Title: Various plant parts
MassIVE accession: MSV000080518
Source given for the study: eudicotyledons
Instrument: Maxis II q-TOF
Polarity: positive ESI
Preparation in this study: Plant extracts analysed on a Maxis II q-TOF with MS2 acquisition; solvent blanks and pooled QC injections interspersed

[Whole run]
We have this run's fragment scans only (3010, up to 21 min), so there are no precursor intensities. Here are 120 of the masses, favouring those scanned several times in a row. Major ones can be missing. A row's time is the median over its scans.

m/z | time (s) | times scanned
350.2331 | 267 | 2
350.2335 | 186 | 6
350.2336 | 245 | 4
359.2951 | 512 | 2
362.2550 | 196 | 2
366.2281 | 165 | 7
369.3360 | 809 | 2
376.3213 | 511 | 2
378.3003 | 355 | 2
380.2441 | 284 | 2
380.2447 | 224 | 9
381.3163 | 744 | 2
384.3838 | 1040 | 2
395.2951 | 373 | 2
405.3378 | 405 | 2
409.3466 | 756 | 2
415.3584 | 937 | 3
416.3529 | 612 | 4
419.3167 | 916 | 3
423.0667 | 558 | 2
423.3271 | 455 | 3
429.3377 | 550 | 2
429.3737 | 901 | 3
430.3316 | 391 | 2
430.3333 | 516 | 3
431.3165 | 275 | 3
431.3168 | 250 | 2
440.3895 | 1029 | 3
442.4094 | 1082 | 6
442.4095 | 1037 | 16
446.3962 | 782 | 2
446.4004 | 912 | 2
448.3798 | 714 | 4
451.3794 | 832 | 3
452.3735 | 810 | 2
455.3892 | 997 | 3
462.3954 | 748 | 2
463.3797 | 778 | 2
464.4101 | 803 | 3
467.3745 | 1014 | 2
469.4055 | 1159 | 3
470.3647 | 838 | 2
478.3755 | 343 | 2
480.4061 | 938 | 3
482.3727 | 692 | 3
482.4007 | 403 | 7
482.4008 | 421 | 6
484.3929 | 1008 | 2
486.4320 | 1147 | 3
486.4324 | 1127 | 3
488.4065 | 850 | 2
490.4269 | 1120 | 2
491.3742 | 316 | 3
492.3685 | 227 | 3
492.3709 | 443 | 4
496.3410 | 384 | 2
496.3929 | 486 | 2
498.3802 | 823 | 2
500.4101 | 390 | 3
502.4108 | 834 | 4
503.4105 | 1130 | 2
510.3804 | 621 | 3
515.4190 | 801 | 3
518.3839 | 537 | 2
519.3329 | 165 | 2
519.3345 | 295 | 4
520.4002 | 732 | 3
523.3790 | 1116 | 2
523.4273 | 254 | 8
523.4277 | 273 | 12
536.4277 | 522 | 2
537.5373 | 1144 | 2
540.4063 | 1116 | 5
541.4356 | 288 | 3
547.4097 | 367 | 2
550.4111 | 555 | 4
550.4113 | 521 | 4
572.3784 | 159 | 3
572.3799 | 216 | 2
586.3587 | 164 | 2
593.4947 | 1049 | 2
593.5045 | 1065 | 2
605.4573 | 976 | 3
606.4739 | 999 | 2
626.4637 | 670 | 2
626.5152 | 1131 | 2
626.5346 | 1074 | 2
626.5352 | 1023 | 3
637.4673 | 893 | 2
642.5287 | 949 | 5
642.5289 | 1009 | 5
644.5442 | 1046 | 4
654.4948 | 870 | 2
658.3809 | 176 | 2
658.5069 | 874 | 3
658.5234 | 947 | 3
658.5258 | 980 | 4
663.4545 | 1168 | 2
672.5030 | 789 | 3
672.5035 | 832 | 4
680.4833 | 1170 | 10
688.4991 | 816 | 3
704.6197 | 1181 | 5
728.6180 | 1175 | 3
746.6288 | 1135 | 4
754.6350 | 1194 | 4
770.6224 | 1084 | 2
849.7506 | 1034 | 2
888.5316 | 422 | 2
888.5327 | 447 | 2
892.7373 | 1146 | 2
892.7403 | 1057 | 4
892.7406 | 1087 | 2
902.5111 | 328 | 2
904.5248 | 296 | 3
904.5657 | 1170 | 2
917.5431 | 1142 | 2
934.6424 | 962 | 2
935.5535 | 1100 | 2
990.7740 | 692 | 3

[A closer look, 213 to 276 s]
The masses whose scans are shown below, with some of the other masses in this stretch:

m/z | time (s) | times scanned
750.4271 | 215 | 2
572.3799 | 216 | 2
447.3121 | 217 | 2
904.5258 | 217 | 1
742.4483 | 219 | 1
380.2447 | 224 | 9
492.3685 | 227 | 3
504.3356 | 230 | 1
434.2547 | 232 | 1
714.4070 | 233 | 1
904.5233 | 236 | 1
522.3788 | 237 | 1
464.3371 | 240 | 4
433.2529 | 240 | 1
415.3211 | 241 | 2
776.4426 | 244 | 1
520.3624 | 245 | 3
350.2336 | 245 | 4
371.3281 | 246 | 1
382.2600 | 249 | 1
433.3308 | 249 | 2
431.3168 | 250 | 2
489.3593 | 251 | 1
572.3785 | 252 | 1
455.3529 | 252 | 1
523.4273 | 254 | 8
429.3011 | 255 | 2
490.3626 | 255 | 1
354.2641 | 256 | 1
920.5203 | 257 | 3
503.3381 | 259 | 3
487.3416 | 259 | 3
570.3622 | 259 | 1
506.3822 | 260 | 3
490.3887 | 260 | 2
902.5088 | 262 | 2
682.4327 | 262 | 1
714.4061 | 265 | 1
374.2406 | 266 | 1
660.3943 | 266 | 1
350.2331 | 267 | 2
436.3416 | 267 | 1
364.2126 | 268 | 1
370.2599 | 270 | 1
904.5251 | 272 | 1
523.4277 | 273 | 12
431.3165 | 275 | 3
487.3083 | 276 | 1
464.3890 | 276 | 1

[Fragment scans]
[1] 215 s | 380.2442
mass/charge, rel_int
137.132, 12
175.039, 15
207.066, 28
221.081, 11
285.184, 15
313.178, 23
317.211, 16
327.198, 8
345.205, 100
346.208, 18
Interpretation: C21H34NO5+; most likely C21H30O5 as [M+NH4]+. No structure assigned.
Possible structures for C21H30O5 [M+NH4]+ (probability): COC(=O)C(C)=C1C(=O)C(O)C2C3(C)CCCC(C)(C)C3CCC23OC13 0.13; C=C(C(=O)OC)C1=CC2(O)CCC3C(C)(C)CCCC3(C)C2C(O)C1=O 0.04; COC(=O)C1C2=CC(=O)OC2(O)CC2C1CCC1C(C)(C)CCCC21C (in silico) 0.03; COC(=O)C1c2ccoc2CC2C1C(O)C(O)C1C(C)(C)CCCC21C 0.03; none of these 0.77
Peaks: 137.132 = C10H17+; 175.039 = C10H7O3+; 207.066 = C11H11O4+ loss of C10H23NO; 221.081 = C12H13O4+ loss of C9H21NO; 285.184 = C19H25O2+; 317.211 = C20H29O3+ loss of CH5NO2; 345.205 = C21H29O4+ loss of H2O + NH3

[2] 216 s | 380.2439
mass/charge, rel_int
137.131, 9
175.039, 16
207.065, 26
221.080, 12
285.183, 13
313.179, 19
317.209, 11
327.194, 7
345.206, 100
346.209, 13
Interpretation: The ion is C21H34NO5+.
Peaks: 175.039 = C10H7O3+; 207.065 = C11H11O4+ loss of C10H23NO; 221.080 = C12H13O4+ loss of C9H21NO; 313.179 = C20H25O3+; 317.209 = C20H29O3+ loss of CH5NO2; 327.194 = C21H27O3+ loss of 2 H2O + NH3; 345.206 = C21H29O4+ loss of H2O + NH3

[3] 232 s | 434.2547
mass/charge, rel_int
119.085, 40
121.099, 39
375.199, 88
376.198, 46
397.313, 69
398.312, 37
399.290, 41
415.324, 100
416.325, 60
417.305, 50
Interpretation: Tentative composition C24H36NO6+. Some main peaks are unassigned, so the spectrum may be mixed.

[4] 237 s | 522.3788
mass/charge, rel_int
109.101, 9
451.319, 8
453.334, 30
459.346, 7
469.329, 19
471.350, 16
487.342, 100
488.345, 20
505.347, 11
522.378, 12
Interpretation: C30H52NO6+; most likely C30H48O6 as [M+NH4]+. No structure assigned.
Peaks: 109.101 = C8H13+; 451.319 = C30H43O3+; 459.346 = C29H47O4+ loss of CH5NO2; 469.329 = C30H45O4+ loss of 2 H2O + NH3; 487.342 = C30H47O5+ loss of H2O + NH3; 522.378 = C30H52NO6+ precursor

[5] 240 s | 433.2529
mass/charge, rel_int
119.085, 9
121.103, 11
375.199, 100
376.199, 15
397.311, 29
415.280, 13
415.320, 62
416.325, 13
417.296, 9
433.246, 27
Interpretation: By mass alone: 119.085 C9H11+.

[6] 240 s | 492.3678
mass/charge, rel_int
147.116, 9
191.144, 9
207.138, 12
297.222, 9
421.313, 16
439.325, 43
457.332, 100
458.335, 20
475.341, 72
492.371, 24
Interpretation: The ion is C29H50NO5+.
Peaks: 207.138 = C13H19O2+; 457.332 = C29H45O4+ loss of H2O + NH3; 475.341 = C29H47O5+ loss of NH3; 492.371 = C29H50NO5+ precursor

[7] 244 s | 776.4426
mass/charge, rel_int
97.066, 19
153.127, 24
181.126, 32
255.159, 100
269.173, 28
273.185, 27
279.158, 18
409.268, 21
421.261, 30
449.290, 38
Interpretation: Unknown.

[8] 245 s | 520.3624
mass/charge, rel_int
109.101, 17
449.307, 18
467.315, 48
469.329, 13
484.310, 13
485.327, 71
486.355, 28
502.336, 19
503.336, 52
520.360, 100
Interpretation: Tentative composition C30H50NO6+.
Peaks: 109.101 = C8H13+; 449.307 = C30H41O3+; 467.315 = C30H43O4+ loss of 2 H2O + NH3; 485.327 = C30H45O5+ loss of H2O + NH3; 503.336 = C30H47O6+ loss of NH3; 520.360 = C30H50NO6+ precursor

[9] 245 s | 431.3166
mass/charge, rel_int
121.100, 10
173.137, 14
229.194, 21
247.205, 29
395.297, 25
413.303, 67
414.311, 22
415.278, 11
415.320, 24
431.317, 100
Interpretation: The ion is C27H43O4+.
Peaks: 229.194 = C17H25+; 247.205 = C17H27O+ loss of C10H16O3; 395.297 = C27H39O2+ loss of 2 H2O; 413.303 = C27H41O3+ loss of H2O; 414.311 = C27H42O3+•; 431.317 = C27H43O4+ precursor

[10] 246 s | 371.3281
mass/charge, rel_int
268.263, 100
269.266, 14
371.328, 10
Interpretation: Tentative composition C21H43N2O3+.
Peaks: 268.263 = C17H34NO+ loss of C4H9NO2; 371.328 = C21H43N2O3+ precursor

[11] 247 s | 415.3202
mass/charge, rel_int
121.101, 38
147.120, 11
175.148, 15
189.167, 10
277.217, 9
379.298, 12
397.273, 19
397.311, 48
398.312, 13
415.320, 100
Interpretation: The ion is C27H43O3+. A better scan would help confirm this.
Peaks: 277.217 = C18H29O2+ loss of C9H14O; 379.298 = C27H39O+ loss of 2 H2O; 397.311 = C27H41O2+ loss of H2O; 415.320 = C27H43O3+ precursor

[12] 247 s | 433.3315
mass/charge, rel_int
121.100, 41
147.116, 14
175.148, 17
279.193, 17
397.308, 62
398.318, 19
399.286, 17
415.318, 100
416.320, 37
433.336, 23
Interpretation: The ion is C27H45O4+. Another ion of the same compound would help confirm this.

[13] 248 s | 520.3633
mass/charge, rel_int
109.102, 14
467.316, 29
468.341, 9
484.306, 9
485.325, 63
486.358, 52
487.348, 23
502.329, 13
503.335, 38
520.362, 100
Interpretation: Tentative composition C30H50NO6+.
Peaks: 109.102 = C8H13+; 467.316 = C30H43O4+ loss of 2 H2O + NH3; 485.325 = C30H45O5+ loss of H2O + NH3; 502.329 = C30H46O6+•; 503.335 = C30H47O6+ loss of NH3; 520.362 = C30H50NO6+ precursor

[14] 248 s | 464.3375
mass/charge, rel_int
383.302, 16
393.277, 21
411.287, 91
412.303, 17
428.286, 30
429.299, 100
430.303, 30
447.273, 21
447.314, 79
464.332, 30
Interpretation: The ion is C27H46NO5+.

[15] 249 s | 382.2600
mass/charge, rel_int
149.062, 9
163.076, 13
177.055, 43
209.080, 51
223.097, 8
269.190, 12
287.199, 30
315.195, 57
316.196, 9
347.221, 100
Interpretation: C21H36NO5+; most likely C21H32O5 as [M+NH4]+. No structure assigned.
Peaks: 163.076 = C10H11O2+; 177.055 = C10H9O3+; 209.080 = C11H13O4+ loss of C10H23NO; 223.097 = C12H15O4+ loss of C9H21NO; 269.190 = C19H25O+; 315.195 = C20H27O3+; 347.221 = C21H31O4+ loss of H2O + NH3

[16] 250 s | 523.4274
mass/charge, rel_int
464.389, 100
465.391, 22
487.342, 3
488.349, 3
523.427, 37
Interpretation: Tentative formulas, best first: C34H55N2O2+, score 0.28.

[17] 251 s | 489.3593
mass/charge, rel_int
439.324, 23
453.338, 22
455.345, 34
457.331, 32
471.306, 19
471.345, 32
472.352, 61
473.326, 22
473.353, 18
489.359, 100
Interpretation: The ion is C30H49O5+.
Peaks: 453.338 = C30H45O3+ loss of 2 H2O; 457.331 = C29H45O4+ loss of CH4O; 471.345 = C30H47O4+ loss of H2O; 472.352 = C30H48O4+•; 473.326 = C29H45O5+ loss of CH4; 489.359 = C30H49O5+ precursor

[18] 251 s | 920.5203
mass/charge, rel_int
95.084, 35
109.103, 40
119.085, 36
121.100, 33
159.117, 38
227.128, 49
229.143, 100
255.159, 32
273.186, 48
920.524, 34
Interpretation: Tentative composition C45H78NO18+. A better scan would help confirm this.
Peaks: 119.085 = C9H11+; 159.117 = C12H15+; 227.128 = C12H19O4+; 229.143 = C12H21O4+; 255.159 = C14H23O4+; 273.186 = C18H25O2+; 920.524 = C45H78NO18+ precursor

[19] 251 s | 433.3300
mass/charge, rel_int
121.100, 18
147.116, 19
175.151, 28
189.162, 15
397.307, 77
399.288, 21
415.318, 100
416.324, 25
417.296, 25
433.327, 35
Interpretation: Tentative composition C27H45O4+. Another ion of the same compound would help confirm this.

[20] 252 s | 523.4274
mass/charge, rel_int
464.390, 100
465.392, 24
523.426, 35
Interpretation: Tentative formulas, best first: C34H55N2O2+, score 0.42.

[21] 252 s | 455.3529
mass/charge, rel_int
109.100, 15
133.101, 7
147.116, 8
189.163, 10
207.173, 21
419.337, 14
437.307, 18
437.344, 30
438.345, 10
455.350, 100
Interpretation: The ion is C30H47O3+.

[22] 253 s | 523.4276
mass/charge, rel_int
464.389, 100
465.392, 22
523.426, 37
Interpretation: Tentative formulas, best first: C34H55N2O2+, score 0.36.

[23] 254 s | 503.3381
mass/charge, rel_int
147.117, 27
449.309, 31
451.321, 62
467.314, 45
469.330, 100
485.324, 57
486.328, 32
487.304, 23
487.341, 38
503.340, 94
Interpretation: Unknown.

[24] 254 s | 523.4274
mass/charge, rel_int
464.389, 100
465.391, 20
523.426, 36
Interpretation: Tentative formulas, best first: C34H55N2O2+, score 0.28.

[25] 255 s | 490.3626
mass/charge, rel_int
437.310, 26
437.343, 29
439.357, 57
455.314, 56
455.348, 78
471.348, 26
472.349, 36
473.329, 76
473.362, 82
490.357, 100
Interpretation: Tentative composition C30H49O5+. The selected precursor is its M+1 isotope peak.

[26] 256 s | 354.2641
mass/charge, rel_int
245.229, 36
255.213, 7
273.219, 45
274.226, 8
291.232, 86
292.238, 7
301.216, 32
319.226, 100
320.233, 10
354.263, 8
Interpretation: The ion is C20H36NO4+.
Peaks: 291.232 = C19H31O2+ loss of CH5NO2; 301.216 = C20H29O2+ loss of 2 H2O + NH3; 319.226 = C20H31O3+ loss of H2O + NH3; 320.233 = C20H32O3+•; 354.263 = C20H36NO4+ precursor

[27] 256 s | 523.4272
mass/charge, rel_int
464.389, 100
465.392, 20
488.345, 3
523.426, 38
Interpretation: Tentative formulas, best first: C34H55N2O2+, score 0.26.

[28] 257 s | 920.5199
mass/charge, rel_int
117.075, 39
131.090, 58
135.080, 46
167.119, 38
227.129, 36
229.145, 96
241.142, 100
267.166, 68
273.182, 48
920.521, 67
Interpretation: Tentative composition C45H78NO18+. A better scan would help confirm this.

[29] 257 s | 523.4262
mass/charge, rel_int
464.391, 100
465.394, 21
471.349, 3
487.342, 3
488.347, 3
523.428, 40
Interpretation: Tentative formulas, best first: C34H55N2O2+, score 0.23.

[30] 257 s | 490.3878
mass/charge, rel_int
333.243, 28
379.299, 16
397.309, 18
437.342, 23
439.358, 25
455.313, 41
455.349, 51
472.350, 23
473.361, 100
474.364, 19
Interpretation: C30H52NO4+; most likely C30H48O4 as [M+NH4]+. No structure assigned.
Peaks: 333.243 = C21H33O3+ loss of C9H19NO; 379.299 = C27H39O+; 397.309 = C27H41O2+; 437.342 = C30H45O2+ loss of 2 H2O + NH3; 455.349 = C30H47O3+ loss of H2O + NH3; 473.361 = C30H49O4+ loss of NH3

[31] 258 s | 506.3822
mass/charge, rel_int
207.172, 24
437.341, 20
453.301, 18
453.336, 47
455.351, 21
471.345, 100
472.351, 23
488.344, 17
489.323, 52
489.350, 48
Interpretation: Tentative composition C30H52NO5+. A better scan would help confirm this.

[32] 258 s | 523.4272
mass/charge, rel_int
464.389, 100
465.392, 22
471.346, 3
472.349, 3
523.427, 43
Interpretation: Tentative formulas, best first: C34H55N2O2+, score 0.18.

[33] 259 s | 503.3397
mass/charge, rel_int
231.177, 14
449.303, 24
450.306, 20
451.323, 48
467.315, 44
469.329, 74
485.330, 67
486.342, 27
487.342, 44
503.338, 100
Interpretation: The ion is C30H47O6+. A better scan would help confirm this.

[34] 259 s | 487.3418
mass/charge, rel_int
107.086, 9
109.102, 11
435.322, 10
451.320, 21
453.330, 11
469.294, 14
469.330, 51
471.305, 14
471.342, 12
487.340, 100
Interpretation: The ion is C30H47O5+.

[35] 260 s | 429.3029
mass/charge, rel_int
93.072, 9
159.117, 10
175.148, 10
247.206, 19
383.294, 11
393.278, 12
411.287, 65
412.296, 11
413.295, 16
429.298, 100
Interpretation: Tentative composition C27H41O4+. A better scan would help confirm this.

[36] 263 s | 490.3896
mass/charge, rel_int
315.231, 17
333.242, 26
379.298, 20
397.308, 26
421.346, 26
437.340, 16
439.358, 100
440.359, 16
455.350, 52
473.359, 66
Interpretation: Tentative composition C30H52NO4+.

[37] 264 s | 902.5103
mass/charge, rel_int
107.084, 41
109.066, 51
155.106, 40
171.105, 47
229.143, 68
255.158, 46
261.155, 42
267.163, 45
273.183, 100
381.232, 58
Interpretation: Unassigned.

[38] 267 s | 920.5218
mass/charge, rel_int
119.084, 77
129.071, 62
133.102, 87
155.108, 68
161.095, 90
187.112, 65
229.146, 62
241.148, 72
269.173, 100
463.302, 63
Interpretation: Tentative composition C45H78NO18+. A better scan would help confirm this.

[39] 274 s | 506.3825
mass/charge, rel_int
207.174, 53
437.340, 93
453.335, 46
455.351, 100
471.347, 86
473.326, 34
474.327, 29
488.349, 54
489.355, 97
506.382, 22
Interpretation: Tentative composition C30H52NO5+.

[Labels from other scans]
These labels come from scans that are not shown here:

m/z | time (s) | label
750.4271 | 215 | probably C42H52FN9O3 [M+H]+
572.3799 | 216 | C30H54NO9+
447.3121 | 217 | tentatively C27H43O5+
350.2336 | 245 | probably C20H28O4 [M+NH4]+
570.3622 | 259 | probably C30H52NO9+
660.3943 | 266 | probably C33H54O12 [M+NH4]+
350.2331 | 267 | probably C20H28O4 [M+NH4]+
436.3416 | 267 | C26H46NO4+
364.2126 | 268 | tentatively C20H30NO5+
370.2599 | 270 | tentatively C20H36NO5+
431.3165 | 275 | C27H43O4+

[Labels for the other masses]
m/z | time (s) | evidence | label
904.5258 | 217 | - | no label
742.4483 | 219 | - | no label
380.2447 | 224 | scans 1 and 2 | probably C21H30O5 [M+NH4]+
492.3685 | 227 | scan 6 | C29H50NO5+
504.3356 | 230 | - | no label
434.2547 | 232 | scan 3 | tentatively C24H36NO6+ (the spectrum may be mixed)
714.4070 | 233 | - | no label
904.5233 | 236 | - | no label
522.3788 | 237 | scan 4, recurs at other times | probably C30H48O6 [M+NH4]+ (perhaps background, or a peak's tail)
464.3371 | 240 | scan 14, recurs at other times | probably C27H46NO5+ (perhaps background, or a peak's tail)
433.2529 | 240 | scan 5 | no label
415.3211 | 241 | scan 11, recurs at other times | probably C27H43O3+ (perhaps background, or a peak's tail)
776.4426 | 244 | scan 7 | no label
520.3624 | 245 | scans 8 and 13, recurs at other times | tentatively C30H50NO6+ (perhaps background, or a peak's tail)
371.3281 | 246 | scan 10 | tentatively C21H43N2O3+
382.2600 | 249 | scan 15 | probably C21H32O5 [M+NH4]+
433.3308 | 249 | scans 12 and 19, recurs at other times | probably C27H45O4+ (perhaps background, or a peak's tail)
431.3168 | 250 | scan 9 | C27H43O4+
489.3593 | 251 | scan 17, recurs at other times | C30H49O5+ (perhaps background, or a peak's tail)
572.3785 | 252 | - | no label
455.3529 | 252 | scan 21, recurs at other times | probably C30H47O3+ (perhaps background, or a peak's tail)
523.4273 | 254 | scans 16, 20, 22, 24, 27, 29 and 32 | no label
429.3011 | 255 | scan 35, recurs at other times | tentatively C27H41O4+ (perhaps background, or a peak's tail)
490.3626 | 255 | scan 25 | perhaps an isotope peak of C30H49O5+
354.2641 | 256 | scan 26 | C20H36NO4+
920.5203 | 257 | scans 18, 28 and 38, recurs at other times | tentatively C45H78NO18+ (perhaps background, or a peak's tail)
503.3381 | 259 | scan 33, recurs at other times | probably C30H47O6+ (perhaps background, or a peak's tail)
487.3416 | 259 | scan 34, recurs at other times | probably C30H47O5+ (perhaps background, or a peak's tail)
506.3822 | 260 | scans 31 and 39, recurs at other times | tentatively C30H52NO5+ (perhaps background, or a peak's tail)
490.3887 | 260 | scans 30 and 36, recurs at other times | probably C30H48O4 [M+NH4]+ (perhaps background, or a peak's tail)
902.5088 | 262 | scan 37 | no label
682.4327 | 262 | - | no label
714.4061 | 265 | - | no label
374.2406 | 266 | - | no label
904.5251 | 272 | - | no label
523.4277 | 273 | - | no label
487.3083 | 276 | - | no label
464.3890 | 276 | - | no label